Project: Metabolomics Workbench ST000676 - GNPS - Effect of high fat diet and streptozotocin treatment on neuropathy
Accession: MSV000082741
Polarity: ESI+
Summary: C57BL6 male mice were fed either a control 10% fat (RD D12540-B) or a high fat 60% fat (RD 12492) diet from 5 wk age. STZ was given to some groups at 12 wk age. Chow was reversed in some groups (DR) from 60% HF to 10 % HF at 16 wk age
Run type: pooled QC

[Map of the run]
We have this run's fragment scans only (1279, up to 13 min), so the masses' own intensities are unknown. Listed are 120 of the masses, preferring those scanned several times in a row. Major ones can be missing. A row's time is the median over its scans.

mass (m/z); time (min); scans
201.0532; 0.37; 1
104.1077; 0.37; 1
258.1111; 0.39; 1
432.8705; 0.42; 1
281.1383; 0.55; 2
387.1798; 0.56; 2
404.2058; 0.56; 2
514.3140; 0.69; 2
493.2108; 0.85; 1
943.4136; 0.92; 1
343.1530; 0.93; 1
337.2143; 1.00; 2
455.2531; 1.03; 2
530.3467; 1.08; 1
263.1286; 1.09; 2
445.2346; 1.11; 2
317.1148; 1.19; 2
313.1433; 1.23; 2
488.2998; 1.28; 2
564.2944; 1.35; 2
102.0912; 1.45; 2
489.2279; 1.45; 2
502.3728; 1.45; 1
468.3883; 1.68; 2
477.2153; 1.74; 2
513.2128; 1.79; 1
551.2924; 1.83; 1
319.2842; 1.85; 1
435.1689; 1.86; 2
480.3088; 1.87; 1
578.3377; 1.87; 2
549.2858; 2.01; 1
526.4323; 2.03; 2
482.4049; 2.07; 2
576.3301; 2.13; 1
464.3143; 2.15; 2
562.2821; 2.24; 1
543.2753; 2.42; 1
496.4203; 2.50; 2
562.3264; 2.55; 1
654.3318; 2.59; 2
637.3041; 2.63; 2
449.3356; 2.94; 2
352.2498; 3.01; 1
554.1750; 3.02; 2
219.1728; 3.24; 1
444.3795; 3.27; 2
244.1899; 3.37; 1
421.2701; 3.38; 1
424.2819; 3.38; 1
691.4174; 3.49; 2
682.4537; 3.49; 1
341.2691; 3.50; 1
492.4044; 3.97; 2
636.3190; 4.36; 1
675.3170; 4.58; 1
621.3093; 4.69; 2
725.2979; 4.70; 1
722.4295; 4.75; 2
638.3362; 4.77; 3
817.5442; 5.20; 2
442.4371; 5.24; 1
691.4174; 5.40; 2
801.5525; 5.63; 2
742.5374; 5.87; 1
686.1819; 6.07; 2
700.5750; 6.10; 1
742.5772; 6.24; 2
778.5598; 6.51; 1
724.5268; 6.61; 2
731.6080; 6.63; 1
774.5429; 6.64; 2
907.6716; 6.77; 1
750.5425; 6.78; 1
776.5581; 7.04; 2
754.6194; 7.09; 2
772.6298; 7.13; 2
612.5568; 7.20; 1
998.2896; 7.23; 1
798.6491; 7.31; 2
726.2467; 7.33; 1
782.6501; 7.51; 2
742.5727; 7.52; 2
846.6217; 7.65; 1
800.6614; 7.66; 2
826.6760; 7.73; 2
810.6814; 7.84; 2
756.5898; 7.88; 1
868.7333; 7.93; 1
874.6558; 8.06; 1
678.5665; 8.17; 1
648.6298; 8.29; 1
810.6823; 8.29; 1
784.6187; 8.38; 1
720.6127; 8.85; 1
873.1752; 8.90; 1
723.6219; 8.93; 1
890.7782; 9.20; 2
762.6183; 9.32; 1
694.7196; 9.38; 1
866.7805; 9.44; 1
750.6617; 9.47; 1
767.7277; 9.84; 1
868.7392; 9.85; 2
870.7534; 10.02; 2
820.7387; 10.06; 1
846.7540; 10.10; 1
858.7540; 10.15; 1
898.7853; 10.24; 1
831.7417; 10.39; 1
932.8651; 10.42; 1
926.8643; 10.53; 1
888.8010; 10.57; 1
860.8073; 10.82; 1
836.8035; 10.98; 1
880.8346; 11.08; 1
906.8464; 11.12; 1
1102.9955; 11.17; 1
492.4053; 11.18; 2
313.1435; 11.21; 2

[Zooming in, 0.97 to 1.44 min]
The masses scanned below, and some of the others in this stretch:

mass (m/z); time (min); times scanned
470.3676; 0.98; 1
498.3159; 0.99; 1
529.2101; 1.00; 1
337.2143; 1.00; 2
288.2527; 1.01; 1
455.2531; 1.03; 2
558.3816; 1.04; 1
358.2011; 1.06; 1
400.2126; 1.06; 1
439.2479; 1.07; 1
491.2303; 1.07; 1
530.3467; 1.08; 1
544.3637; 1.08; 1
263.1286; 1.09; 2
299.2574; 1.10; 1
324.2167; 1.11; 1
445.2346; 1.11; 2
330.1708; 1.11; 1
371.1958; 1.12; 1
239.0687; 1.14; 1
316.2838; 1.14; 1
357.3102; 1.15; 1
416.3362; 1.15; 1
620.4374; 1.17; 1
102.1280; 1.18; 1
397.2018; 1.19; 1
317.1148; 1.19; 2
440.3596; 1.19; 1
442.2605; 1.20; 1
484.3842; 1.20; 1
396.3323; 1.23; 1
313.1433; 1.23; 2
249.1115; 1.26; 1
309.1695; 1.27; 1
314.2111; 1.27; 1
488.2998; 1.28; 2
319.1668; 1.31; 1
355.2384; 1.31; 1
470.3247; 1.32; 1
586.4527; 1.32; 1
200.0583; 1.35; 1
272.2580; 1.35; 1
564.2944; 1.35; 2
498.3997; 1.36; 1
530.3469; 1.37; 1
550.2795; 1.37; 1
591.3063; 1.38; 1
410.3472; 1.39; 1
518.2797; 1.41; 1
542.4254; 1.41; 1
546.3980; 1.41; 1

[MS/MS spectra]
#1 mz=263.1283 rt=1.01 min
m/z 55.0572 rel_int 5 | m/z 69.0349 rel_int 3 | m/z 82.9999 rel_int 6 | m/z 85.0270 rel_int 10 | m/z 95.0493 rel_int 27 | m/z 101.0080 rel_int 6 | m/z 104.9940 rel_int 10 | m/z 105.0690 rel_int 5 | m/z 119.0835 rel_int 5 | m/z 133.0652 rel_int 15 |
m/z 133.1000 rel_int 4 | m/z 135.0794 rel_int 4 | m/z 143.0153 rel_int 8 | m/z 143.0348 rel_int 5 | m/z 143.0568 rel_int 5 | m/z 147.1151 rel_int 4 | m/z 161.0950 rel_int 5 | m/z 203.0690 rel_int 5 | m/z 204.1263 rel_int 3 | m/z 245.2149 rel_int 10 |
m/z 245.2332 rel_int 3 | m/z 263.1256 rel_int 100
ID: The ion is C15H19O4+.

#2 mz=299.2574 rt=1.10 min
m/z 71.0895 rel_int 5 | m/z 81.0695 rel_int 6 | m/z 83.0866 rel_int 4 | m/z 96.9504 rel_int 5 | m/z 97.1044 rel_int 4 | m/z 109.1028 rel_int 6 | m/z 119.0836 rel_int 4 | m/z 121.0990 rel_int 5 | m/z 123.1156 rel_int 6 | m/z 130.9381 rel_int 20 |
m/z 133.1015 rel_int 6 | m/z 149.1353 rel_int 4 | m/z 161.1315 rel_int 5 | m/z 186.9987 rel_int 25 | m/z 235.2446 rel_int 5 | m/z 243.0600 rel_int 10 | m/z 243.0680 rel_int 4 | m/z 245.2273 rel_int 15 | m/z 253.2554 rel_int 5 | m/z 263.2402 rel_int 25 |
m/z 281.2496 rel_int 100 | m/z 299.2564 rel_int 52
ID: The ion is C18H35O3+. This scan alone may not settle the call.

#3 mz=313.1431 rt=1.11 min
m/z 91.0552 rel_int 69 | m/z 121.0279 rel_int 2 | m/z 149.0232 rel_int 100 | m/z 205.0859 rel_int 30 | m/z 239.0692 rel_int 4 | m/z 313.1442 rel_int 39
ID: Likely Benzyl butyl phthalate, CCCCOC(=O)c1ccccc1C(=O)OCc1ccccc1 or a close isomer (C19H20O4, [M+H]+).
Peaks: m/z 149.0232 C8H5O3+; m/z 205.0859 C12H13O3+; m/z 239.0692 C15H11O3+; m/z 313.1442 C19H21O4+ precursor

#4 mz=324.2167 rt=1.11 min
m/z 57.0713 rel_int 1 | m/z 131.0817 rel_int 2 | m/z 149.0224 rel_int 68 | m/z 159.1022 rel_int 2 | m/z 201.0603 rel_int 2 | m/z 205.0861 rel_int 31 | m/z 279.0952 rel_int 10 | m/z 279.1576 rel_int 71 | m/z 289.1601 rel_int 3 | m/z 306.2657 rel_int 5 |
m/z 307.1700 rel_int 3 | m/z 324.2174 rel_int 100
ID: The ion is C18H30NO4+. This scan alone may not settle the call.
Peaks: m/z 149.0224 C8H5O3+; m/z 279.1576 C16H23O4+; m/z 324.2174 C18H30NO4+ precursor

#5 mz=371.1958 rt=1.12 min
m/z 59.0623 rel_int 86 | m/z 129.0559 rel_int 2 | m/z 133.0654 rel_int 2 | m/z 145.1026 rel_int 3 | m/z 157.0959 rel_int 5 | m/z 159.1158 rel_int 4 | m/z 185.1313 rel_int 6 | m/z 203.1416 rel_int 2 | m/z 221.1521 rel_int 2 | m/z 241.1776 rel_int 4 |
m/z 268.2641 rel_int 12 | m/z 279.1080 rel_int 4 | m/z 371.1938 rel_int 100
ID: The ion is C21H27N2O4+. Another ion of the same compound would help confirm this.

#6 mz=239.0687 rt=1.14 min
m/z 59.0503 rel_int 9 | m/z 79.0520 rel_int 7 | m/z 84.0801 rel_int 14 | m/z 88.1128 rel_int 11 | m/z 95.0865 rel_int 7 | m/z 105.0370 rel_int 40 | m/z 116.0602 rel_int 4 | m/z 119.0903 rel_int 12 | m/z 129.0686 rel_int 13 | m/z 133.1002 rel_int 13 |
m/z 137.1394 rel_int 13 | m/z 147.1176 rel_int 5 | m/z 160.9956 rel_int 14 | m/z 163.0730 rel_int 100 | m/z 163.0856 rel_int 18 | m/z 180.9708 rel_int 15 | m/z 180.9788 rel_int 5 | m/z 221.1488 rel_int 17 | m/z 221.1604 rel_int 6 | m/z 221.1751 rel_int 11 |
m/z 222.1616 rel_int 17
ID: Fragments with one fitting formula: 88.1128 C5H14N+, 84.0801 C5H10N+. Formula: undetermined. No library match.

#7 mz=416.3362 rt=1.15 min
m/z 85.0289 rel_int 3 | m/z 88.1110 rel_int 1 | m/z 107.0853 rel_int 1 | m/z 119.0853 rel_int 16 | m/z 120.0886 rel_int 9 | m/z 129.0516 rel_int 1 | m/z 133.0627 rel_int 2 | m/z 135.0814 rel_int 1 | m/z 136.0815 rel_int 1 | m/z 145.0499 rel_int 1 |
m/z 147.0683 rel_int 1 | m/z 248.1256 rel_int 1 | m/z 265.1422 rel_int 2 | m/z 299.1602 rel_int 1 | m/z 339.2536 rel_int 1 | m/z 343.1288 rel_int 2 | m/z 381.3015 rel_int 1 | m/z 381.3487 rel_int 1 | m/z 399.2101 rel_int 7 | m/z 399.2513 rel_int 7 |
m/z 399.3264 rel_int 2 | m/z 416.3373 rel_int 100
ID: The ion is C23H46NO5+.

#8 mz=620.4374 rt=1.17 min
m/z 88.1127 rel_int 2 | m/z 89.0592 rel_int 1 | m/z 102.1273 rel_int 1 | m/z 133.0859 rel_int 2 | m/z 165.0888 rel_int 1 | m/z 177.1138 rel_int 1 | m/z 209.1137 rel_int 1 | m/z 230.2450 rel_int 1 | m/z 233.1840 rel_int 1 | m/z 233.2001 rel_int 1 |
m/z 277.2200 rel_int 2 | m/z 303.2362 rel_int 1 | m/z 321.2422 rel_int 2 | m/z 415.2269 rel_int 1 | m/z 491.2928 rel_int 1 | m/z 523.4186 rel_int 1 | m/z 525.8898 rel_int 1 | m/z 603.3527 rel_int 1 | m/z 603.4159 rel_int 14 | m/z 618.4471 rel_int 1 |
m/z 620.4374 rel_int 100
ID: Tentative composition C32H62NO10+. This scan alone may not settle the call.

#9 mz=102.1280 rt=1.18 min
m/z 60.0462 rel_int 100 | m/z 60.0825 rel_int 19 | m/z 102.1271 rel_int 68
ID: Tentative composition C6H16N+.

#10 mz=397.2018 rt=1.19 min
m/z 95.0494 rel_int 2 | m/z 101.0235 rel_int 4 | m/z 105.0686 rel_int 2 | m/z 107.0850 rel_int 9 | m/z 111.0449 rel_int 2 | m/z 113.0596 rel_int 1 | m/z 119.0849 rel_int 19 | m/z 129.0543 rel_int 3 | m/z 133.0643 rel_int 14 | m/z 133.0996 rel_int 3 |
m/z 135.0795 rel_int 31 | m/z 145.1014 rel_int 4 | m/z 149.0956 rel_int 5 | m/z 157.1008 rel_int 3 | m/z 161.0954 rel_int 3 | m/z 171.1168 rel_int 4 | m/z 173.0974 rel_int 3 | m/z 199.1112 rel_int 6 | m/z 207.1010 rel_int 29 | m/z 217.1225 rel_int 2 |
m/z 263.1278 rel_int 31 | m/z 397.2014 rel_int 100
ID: Tentative composition C24H29O5+.
Peaks: m/z 95.0494 C6H7O+; m/z 101.0235 C4H5O3+; m/z 107.0850 C8H11+; m/z 113.0596 C6H9O2+; m/z 119.0849 C9H11+; m/z 129.0543 C6H9O3+; m/z 133.0643 C9H9O+; m/z 135.0795 C9H11O+; m/z 145.1014 C11H13+; m/z 149.0956 C10H13O+; m/z 157.1008 C12H13+; m/z 161.0954 C11H13O+; m/z 171.1168 C13H15+; m/z 199.1112 C14H15O+; m/z 207.1010 C12H15O3+; m/z 217.1225 C14H17O2+; m/z 263.1278 C15H19O4+; m/z 397.2014 C24H29O5+ precursor
Structure candidates for C24H30O6 [M+H-H2O]+, most likely first: Dimethyldibenzylidene sorbitol, Cc1ccc(C2OC3COC(c4ccc(C)c(C)c4)OC3C(C(O)CO)O2)cc1C, p=10%; Cc1cc(C)cc(C2OC3COC(c4cc(C)cc(C)c4)OC3C(C(O)CO)O2)c1, p=3%; not listed, p=87%

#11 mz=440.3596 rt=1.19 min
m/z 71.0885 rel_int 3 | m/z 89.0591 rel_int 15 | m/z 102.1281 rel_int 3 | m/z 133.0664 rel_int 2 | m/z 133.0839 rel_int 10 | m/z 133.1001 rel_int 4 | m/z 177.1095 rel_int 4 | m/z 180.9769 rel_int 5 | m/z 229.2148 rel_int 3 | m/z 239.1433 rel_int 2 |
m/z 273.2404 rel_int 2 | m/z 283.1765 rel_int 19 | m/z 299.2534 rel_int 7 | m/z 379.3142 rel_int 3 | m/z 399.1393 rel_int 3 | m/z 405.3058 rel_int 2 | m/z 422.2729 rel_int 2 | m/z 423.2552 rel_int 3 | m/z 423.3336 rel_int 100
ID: Mass differences fit NH3 to 423.3336. Fragments with one fitting formula: 89.0591 C4H9O2+. Formula: undetermined. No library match.

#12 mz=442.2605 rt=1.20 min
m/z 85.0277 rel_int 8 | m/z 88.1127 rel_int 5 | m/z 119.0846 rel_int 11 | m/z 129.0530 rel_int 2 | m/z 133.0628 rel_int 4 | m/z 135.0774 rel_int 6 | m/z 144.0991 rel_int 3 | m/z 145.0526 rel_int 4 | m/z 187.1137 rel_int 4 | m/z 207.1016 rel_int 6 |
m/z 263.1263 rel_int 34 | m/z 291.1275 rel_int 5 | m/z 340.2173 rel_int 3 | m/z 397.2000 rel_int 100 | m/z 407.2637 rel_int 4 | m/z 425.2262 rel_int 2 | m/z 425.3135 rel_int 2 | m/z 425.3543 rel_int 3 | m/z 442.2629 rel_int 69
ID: Fragments with one fitting formula: 119.0846 C9H11+, 88.1127 C5H14N+, 85.0277 C4H5O2+. Formula: undetermined. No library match.

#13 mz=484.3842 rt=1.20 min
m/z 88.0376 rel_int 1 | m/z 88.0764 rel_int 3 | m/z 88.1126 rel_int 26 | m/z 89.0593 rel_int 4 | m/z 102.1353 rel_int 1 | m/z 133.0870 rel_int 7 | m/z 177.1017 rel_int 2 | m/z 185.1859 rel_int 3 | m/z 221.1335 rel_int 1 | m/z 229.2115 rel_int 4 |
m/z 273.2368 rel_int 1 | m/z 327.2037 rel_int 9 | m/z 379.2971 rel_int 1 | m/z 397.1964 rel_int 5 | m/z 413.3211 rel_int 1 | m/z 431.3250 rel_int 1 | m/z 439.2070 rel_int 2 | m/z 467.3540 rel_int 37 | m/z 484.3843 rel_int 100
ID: The ion is C24H54NO8+. This scan alone may not settle the call.

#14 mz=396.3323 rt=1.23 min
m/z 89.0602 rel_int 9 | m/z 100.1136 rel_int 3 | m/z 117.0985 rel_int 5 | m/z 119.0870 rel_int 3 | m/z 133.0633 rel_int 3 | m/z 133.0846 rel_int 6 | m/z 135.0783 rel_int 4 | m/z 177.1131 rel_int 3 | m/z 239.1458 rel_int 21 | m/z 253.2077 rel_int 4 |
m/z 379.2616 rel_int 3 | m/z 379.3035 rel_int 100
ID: C20H46NO6+; most likely C20H42O6 as [M+NH4]+. No structure assigned. This scan alone may not settle the call.
Peaks: m/z 89.0602 C4H9O2+; m/z 379.3035 C20H43O6+
Structure candidates for C20H42O6 [M+NH4]+, most likely first: 2-[2-[2-[2-(2-decoxyethoxy)ethoxy]ethoxy]ethoxy]ethanol, CCCCCCCCCCOCCOCCOCCOCCOCCO, p=34%; not listed, p=66%

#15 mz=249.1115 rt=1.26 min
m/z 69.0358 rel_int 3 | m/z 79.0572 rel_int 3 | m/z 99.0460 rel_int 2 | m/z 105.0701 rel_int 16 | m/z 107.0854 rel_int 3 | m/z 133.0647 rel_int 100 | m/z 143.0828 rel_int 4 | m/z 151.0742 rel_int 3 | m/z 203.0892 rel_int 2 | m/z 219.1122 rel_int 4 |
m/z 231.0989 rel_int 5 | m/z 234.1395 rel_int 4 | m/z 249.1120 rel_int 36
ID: Candidate ion formulas, none certain: C14H17O4+, score 0.91. The first would be C14H16O4 as [M+H]+. If C14H17O4+: assigned ions: 133.0647 C9H9O+, 105.0701 C8H9+. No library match.

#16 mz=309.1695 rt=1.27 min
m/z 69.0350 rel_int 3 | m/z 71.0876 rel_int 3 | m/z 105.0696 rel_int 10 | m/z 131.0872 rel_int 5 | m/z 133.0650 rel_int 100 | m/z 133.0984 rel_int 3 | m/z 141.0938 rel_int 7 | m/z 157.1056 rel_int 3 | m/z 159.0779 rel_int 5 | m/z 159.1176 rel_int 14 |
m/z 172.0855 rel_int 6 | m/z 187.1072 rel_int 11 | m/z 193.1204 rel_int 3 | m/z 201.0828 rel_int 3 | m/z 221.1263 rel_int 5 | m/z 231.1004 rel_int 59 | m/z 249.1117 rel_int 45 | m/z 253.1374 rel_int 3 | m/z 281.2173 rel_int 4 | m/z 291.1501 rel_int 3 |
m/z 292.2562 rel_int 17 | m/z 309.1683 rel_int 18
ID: Tentative composition C17H25O5+. This scan alone may not settle the call.
Peaks: m/z 105.0696 C8H9+; m/z 133.0650 C9H9O+; m/z 231.1004 C14H15O3+; m/z 249.1117 C14H17O4+; m/z 309.1683 C17H25O5+ precursor

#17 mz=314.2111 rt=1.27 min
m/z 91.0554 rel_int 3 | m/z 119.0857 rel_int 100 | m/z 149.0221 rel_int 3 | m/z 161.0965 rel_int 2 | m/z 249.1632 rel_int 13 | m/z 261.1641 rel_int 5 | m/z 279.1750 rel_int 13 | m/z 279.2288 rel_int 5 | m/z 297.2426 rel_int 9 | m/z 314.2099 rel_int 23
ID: C20H28NO2+; most likely C20H24O2 as [M+NH4]+. No structure assigned.
Peaks: m/z 119.0857 C9H11+; m/z 249.1632 C19H21+; m/z 261.1641 C20H21+; m/z 279.1750 C20H23O+; m/z 314.2099 C20H28NO2+ precursor

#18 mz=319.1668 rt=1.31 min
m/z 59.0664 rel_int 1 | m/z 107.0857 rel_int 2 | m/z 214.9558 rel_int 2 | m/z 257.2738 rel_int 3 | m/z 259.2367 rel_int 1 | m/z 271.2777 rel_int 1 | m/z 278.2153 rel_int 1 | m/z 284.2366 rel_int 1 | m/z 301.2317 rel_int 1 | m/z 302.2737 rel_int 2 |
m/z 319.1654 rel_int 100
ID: Elutes with scan 17, and together they fit one molecule, C20H24O2, as [M+NH4]+ there and [M+Na]+ here. The ion is then C20H24NaO2+.

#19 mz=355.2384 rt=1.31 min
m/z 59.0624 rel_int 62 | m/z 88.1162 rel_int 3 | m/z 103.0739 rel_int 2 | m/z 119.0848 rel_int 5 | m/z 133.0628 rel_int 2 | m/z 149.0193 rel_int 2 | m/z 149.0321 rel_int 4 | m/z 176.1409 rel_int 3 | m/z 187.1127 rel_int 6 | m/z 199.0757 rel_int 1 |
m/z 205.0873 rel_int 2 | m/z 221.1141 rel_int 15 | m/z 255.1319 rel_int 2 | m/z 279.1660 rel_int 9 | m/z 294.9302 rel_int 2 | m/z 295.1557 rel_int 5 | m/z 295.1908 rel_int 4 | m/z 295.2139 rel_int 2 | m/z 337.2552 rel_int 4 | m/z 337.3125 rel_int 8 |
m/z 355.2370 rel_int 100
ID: The ion is C22H31N2O2+. Another ion of the same compound would help confirm this.

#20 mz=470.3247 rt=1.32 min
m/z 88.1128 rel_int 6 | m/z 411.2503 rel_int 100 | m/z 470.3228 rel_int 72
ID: Tentatively the lipid CAR 20:4 (C27H45NO4, [M+Na]+).
Peaks: m/z 88.1128 C5H14N+; m/z 411.2503 C24H36NaO4+; m/z 470.3228 C27H45NNaO4+ precursor

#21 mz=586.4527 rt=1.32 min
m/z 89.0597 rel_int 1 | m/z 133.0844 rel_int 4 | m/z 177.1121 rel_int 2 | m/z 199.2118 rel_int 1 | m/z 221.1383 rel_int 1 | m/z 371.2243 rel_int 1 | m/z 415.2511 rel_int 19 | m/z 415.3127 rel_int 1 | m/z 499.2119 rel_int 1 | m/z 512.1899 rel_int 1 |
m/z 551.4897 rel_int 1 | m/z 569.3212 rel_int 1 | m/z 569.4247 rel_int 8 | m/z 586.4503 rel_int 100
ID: [M+NH4]+ of C29H60O10; a weak lead is CCCCCCCCCCCOCCOCCOCCOCCOCCOCCOCCOCCOCCO or something close to it. Likely class: Organooxygen compounds.
Peaks: m/z 89.0597 C4H9O2+; m/z 177.1121 C8H17O4+; m/z 221.1383 C10H21O5+; m/z 415.2511 C18H39O10+; m/z 569.4247 C29H61O10+; m/z 586.4503 C29H64NO10+ precursor
Structure candidates for C29H60O10 [M+NH4]+, most likely first: CCCCCCCCCCCOCCOCCOCCOCCOCCOCCOCCOCCOCCO, p=24%; CCCCCCCCCC(C)OCCOCCOCCOCCOCCOCCOCCOCCOCCO (in silico), p=5%; not listed, p=71%

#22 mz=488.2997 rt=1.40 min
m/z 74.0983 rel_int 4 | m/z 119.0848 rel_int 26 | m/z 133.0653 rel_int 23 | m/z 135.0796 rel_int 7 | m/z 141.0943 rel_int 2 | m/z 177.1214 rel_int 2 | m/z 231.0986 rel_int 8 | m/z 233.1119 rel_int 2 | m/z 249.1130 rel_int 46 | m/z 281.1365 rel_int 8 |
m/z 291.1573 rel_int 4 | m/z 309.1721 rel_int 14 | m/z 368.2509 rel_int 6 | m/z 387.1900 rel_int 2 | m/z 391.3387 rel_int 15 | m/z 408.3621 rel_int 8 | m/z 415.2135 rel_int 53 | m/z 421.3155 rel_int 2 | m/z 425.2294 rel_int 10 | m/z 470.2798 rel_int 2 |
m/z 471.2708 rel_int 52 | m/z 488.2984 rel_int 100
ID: Tentative composition C28H42NO6+.
Peaks: m/z 119.0848 C9H11+; m/z 133.0653 C9H9O+; m/z 135.0796 C9H11O+; m/z 249.1130 C14H17O4+; m/z 281.1365 C15H21O5+; m/z 291.1573 C17H23O4+; m/z 309.1721 C20H23NO2+•; m/z 425.2294 C26H33O5+; m/z 471.2708 C28H39O6+; m/z 488.2984 C28H42NO6+ precursor

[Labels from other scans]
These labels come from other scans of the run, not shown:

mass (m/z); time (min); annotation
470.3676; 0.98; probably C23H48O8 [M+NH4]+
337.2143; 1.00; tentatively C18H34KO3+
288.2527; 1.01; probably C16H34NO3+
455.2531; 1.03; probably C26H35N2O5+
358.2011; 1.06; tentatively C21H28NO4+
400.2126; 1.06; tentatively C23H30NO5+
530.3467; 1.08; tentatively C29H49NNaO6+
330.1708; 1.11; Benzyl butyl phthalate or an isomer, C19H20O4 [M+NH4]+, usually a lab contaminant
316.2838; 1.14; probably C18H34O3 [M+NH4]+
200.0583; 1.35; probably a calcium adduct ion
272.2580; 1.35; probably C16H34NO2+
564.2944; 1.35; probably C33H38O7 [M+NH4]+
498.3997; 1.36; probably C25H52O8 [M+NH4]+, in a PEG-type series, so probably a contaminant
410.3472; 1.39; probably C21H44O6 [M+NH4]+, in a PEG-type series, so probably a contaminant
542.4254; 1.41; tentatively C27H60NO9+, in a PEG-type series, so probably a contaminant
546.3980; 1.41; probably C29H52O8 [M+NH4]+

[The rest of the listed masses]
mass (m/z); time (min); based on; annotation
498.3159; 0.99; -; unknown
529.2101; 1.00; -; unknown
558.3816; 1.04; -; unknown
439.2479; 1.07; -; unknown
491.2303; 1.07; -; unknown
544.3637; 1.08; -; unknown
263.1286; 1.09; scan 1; probably C15H19O4+
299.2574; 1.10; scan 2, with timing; probably [M+H]+ of the molecule that gives 316.2838 (C18H34O3)
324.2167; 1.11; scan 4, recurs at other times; probably C18H30NO4+ (perhaps background, or a peak's tail)
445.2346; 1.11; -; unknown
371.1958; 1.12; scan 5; probably C21H27N2O4+
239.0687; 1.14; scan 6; unknown
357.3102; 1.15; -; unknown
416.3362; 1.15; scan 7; probably C23H46NO5+
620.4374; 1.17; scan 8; tentatively C32H62NO10+
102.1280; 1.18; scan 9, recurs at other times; tentatively C6H16N+ (perhaps background, or a peak's tail)
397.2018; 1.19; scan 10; tentatively C24H29O5+
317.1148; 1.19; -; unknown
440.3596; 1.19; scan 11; unknown
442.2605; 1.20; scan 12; unknown
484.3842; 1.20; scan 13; probably C24H54NO8+
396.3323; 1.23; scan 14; probably C20H42O6 [M+NH4]+
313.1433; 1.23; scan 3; likely Benzyl butyl phthalate or an isomer, C19H20O4 [M+H]+, usually a lab contaminant
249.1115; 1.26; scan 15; unknown
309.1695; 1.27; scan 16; tentatively C17H25O5+
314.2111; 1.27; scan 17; probably C20H24O2 [M+NH4]+
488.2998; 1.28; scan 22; tentatively C28H42NO6+
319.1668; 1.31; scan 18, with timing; probably [M+Na]+ of the molecule that gives 314.2111 (C20H24O2)
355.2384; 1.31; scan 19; probably C22H31N2O2+
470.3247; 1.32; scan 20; tentatively CAR 20:4, C27H45NO4 [M+Na]+
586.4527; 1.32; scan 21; tentatively CCCCCCCCCCCOCCOCCOCCOCCOCCOCCOCCOCCOCCO or an isomer, C29H60O10 [M+NH4]+, usually a lab contaminant
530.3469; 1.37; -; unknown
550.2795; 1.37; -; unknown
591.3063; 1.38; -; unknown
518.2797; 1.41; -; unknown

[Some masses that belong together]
- At 1.14 min, 2 masses probably come from one molecule, C18H34O3: 316.2838 [M+NH4]+ and 299.2574 [M+H]+.
- At 1.27 min, 2 masses probably come from one molecule, C20H24O2: 314.2111 [M+NH4]+ and 319.1668 [M+Na]+.